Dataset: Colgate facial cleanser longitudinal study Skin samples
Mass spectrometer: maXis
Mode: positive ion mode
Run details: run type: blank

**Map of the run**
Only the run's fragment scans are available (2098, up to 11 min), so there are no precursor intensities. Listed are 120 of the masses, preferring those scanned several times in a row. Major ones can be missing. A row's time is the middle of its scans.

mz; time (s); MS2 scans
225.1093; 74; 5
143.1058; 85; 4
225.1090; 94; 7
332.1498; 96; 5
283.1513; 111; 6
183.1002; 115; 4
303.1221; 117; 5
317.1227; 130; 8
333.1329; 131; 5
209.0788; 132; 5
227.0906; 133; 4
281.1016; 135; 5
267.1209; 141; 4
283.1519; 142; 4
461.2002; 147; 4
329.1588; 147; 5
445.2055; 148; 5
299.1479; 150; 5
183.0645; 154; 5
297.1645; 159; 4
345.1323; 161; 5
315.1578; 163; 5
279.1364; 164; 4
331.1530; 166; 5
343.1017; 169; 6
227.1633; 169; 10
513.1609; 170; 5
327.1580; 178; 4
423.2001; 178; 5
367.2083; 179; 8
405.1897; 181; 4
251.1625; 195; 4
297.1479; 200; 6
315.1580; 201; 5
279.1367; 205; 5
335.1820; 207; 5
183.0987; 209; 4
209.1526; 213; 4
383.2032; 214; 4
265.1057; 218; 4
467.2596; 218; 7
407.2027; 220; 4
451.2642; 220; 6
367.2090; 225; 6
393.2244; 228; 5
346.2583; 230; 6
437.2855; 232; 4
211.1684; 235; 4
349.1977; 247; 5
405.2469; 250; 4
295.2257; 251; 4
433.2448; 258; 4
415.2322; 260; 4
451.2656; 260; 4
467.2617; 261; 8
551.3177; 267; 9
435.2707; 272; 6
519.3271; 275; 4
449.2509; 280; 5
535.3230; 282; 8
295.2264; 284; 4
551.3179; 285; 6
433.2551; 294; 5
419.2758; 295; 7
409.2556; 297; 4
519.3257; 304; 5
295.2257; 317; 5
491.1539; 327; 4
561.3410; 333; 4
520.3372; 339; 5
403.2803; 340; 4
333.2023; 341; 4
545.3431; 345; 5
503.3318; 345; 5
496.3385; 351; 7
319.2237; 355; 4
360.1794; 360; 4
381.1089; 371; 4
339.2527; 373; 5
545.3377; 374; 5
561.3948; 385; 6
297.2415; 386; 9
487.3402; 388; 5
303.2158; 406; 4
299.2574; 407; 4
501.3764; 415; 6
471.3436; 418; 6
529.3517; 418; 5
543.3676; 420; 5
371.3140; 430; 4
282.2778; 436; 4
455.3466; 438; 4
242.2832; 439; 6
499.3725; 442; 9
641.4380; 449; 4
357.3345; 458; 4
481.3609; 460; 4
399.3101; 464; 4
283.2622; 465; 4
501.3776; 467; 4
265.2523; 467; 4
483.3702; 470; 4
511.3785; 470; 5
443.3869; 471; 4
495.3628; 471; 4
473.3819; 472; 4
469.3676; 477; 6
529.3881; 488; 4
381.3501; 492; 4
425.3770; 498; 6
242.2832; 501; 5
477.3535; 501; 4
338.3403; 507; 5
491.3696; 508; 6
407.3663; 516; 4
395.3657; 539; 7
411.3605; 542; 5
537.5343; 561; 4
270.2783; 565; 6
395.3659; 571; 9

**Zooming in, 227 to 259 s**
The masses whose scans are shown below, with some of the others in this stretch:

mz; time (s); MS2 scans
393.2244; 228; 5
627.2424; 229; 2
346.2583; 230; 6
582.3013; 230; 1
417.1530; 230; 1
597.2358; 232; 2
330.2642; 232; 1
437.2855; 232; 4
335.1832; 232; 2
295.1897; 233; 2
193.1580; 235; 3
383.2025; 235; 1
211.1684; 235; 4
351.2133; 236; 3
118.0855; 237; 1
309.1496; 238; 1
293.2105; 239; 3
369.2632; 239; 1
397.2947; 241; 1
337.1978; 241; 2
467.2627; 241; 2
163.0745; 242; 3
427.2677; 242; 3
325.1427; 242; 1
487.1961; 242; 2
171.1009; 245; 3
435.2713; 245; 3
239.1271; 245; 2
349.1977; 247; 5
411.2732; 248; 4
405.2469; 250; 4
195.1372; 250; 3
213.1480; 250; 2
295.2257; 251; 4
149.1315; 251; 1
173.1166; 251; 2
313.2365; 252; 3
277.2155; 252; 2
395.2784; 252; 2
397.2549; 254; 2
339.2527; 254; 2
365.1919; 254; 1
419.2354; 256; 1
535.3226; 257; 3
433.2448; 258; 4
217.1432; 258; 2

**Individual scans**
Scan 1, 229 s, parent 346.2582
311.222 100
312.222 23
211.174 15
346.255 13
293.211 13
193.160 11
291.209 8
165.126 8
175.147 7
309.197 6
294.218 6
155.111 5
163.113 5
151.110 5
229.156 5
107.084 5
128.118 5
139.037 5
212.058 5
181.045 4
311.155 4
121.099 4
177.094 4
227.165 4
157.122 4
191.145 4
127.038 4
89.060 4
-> Ion formula C18H36NO5+; adduct and structure open. A better scan would help confirm this. (p = 0.95).
Peak formulas, by exact mass:
- 107.084 = C8H11+
- 157.122 = C9H17O2+
- 165.126 = C11H17O+
- 175.147 = C13H19+
- 227.165 = C13H23O3+
- 293.211 = C18H29O3+ (2 H2O + NH3 lost)
- 311.222 = C18H31O4+ (H2O + NH3 lost)
- 346.255 = C18H36NO5+ (precursor)

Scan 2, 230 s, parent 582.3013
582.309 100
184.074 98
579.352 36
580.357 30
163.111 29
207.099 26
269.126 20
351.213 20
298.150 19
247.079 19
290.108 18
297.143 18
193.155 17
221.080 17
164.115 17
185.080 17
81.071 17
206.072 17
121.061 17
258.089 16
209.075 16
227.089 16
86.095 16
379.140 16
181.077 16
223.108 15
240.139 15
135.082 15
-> Fragments with one fitting formula: 135.082 C9H11O+, 86.095 C5H12N+, 81.071 C6H9+.

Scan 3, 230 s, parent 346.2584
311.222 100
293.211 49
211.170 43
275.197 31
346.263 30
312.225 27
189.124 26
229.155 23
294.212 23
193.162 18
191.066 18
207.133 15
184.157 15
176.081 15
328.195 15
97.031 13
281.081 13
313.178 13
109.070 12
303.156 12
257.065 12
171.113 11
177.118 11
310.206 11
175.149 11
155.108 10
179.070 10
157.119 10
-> Best ion formula, uncertain: C18H36NO5+. Some main peaks are unassigned, so the spectrum may be mixed.

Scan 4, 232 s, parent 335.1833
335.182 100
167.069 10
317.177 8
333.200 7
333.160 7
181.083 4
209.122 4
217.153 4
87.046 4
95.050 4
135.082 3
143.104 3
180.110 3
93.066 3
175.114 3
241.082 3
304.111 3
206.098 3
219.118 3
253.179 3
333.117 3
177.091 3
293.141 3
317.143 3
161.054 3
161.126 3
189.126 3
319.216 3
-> Best ion formula, uncertain: C17H28NaO5+. A better scan would help confirm this.

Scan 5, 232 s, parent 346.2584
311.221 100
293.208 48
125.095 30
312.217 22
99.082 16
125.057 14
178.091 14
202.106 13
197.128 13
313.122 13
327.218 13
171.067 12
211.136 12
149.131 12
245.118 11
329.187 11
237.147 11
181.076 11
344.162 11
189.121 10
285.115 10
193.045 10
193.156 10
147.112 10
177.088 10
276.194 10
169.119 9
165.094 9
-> Best ion formula, uncertain: C18H36NO5+. (p = 0.65).
Peak formulas, by exact mass:
- 125.095 = C8H13O+
- 149.131 = C11H17+
- 202.106 = C9H16NO4+
- 276.194 = C17H26NO2+
- 293.208 = C18H29O3+ (2 H2O + NH3 lost)
- 311.221 = C18H31O4+ (H2O + NH3 lost)
- 312.217 = C17H30NO4+

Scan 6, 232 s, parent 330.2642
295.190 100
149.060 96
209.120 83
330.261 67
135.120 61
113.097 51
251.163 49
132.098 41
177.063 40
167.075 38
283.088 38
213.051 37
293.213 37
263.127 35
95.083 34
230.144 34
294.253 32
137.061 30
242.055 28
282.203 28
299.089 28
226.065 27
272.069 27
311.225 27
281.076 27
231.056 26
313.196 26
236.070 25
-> Fragments with one fitting formula: 113.097 C7H13O+.

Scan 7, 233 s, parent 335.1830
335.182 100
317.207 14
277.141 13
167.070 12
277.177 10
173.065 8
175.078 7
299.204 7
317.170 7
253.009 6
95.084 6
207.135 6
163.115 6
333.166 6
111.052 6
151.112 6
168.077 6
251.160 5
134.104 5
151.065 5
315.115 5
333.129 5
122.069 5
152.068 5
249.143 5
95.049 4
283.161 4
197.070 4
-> Best ion formula, uncertain: C17H28NaO5+. A better scan would help confirm this.

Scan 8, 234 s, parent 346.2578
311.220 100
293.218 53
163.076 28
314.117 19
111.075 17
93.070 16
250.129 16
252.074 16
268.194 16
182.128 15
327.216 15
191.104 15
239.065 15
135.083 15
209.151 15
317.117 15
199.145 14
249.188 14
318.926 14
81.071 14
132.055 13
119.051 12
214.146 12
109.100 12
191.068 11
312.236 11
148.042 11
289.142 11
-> Best ion formula, uncertain: C18H36NO5+. A better scan would help confirm this. Some main peaks are unassigned, so the spectrum may be mixed.

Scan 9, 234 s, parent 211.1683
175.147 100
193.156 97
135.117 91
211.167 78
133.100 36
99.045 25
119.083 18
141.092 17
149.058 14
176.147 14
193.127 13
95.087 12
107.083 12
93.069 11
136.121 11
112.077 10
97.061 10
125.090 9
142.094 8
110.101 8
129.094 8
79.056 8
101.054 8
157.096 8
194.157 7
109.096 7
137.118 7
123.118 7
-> C13H23O2+; most likely C13H22O2 as [M+H]+. No structure assigned. A better scan would help confirm this. (p = 0.85).
Peak formulas, by exact mass:
- 93.069 = C7H9+
- 99.045 = C5H7O2+
- 133.100 = C10H13+
- 135.117 = C10H15+ (C3H8O2 lost)
- 141.092 = C8H13O2+ (C5H10 lost)
- 175.147 = C13H19+ (2 H2O lost)
- 211.167 = C13H23O2+ (precursor)

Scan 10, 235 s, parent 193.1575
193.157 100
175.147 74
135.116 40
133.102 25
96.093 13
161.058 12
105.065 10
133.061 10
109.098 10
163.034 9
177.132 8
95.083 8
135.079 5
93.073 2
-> Elutes with scan 9, and together they fit one molecule, C13H22O2, as [M+H]+ there and [M+H-H2O]+ here. The ion is then C13H21O+.
Candidates for C13H20O [M+H]+, with the chance of each:
- 0.09 Ionone, CC(=O)C=CC1C(C)=CCCC1(C)C
- 0.05 1-(3-methyl-6-prop-1-en-2-ylcyclohex-2-en-1-yl)propan-2-one, C=C(C)C1CCC(C)=CC1CC(C)=O
- 0.03 pseudoionone, CC(=O)C=CC=C(C)CCC=C(C)C
- 0.83 something else
Peak formulas, by exact mass:
- 135.079 = C9H11O+ (C4H10 lost)
- 135.116 = C10H15+ (C3H6O lost)
- 175.147 = C13H19+ (H2O lost)
- 193.157 = C13H21O+ (precursor)

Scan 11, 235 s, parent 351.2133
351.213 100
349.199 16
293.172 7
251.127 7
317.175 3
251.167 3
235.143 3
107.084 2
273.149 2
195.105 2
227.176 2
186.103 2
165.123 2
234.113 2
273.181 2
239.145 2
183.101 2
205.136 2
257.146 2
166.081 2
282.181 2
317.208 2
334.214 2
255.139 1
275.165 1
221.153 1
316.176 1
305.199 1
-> Best ion formula, uncertain: C20H31O5+. A better scan would help confirm this.

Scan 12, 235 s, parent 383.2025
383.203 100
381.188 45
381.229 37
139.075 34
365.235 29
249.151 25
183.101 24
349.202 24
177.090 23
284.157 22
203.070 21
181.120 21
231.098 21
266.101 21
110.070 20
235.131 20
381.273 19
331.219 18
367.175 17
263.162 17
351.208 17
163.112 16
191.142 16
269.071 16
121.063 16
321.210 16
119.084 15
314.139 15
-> Best ion formula, uncertain: C18H32NaO7+.

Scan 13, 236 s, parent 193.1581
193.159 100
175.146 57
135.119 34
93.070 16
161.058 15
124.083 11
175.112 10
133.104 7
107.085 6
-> Appears at about the same time as scan 9, and the two masses fit one molecule, C13H22O2, as [M+H]+ there and [M+H-H2O]+ here. So this ion is probably C13H21O+.

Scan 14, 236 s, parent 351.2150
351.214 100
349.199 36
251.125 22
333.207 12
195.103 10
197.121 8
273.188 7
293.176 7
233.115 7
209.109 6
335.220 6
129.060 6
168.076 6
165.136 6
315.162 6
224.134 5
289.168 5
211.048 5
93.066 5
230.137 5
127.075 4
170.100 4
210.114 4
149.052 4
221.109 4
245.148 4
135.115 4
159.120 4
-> C20H31O5+; most likely C20H30O5 as [M+H]+. No structure assigned.

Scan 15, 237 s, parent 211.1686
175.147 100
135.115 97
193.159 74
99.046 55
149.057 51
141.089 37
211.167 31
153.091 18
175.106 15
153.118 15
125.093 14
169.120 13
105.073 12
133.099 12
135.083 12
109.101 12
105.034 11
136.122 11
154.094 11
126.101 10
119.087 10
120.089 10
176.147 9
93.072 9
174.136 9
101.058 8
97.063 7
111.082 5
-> C13H23O2+; most likely C13H22O2 as [M+H]+. No structure assigned. Some main peaks are unassigned, so the spectrum may be mixed.

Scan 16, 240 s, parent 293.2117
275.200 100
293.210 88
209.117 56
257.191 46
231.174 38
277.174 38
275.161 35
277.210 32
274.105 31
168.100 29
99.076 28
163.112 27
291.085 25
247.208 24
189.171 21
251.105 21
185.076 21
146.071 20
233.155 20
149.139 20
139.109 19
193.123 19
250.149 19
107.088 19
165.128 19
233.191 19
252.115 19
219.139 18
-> Best ion formula, uncertain: C18H29O3+.

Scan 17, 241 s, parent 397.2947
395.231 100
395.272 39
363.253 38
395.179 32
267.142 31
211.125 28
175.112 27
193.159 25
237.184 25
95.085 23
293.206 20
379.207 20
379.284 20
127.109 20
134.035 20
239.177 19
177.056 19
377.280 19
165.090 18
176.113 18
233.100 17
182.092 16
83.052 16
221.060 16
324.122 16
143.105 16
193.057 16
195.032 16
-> Best ion formula, uncertain: C23H41O5+. Some main peaks are unassigned, so the spectrum may be mixed.

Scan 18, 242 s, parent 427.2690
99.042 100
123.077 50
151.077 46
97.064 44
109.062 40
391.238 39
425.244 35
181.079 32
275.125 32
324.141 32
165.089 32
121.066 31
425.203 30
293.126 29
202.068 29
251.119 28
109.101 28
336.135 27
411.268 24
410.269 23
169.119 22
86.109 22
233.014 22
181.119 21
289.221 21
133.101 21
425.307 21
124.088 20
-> Fragments with one fitting formula: 133.101 C10H13+, 121.066 C8H9O+, 109.101 C8H13+.

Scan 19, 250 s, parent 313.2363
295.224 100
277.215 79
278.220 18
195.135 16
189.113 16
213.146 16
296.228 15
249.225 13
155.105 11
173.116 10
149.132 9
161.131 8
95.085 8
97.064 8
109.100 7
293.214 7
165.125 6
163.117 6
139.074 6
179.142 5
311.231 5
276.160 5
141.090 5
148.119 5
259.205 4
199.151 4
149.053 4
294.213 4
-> Ion formula C18H33O4+; adduct and structure open. (p = 1.00).
Peak formulas, by exact mass:
- 95.085 = C7H11+
- 97.064 = C6H9O+
- 109.100 = C8H13+
- 139.074 = C8H11O2+
- 141.090 = C8H13O2+
- 149.132 = C11H17+
- 161.131 = C12H17+
- 173.116 = C9H17O3+
- 179.142 = C12H19O+
- 189.113 = C9H17O4+
- 259.205 = C18H27O+ (3 H2O lost)
- 277.215 = C18H29O2+ (2 H2O lost)
- 295.224 = C18H31O3+ (H2O lost)

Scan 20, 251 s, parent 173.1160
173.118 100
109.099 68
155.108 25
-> Ion formula C9H17O3+; adduct and structure open. A better scan would help confirm this.

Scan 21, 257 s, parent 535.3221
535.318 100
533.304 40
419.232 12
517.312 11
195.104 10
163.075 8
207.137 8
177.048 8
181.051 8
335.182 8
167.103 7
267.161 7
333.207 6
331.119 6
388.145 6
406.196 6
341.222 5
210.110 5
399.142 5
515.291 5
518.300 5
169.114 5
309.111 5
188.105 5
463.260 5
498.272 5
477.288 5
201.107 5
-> Losses from the precursor: H2O to 517.312.

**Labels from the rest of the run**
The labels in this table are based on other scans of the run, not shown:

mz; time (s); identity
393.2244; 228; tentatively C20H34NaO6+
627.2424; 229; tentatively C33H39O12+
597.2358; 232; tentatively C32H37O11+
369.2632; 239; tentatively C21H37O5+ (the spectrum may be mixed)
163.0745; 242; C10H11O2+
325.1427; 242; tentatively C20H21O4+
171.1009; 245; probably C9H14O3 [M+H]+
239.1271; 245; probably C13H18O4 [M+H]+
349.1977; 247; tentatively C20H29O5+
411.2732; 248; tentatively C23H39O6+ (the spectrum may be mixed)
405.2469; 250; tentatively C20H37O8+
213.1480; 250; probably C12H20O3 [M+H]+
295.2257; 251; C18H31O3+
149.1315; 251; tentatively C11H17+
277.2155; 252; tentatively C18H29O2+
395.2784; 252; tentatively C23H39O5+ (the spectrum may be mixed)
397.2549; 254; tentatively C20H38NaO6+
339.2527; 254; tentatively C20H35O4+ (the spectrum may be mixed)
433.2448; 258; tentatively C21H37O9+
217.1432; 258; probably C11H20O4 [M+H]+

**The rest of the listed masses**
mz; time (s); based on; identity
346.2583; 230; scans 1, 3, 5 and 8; probably C18H36NO5+
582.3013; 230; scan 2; unlabelled
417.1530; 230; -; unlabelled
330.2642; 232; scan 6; unlabelled
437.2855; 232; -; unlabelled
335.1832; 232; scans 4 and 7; tentatively C17H28NaO5+
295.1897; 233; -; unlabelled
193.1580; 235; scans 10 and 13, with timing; probably [M+H-H2O]+ of the molecule that gives 211.1684 (C13H22O2)
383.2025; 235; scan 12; tentatively C18H32NaO7+
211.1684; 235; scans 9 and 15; probably C13H22O2 [M+H]+
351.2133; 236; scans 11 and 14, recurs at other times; probably C20H30O5 [M+H]+ (perhaps background, or a peak's tail)
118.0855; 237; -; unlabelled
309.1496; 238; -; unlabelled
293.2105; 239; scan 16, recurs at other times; tentatively C18H29O3+ (perhaps background, or a peak's tail)
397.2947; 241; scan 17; tentatively C23H41O5+ (the spectrum may be mixed)
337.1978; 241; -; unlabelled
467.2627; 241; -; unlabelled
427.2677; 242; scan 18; unlabelled
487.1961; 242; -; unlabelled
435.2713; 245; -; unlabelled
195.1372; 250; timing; probably [M+H-H2O]+ of the molecule that gives 213.1480 (C12H20O3)
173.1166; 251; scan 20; probably C9H17O3+
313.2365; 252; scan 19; C18H33O4+
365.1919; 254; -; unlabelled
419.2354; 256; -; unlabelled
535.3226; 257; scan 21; unlabelled

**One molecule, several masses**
- At 235 s, 2 masses probably come from one molecule, C13H22O2: 211.1684 [M+H]+ and 193.1580 [M+H-H2O]+.
- At 250 s, 2 masses probably come from one molecule, C12H20O3: 213.1480 [M+H]+ and 195.1372 [M+H-H2O]+.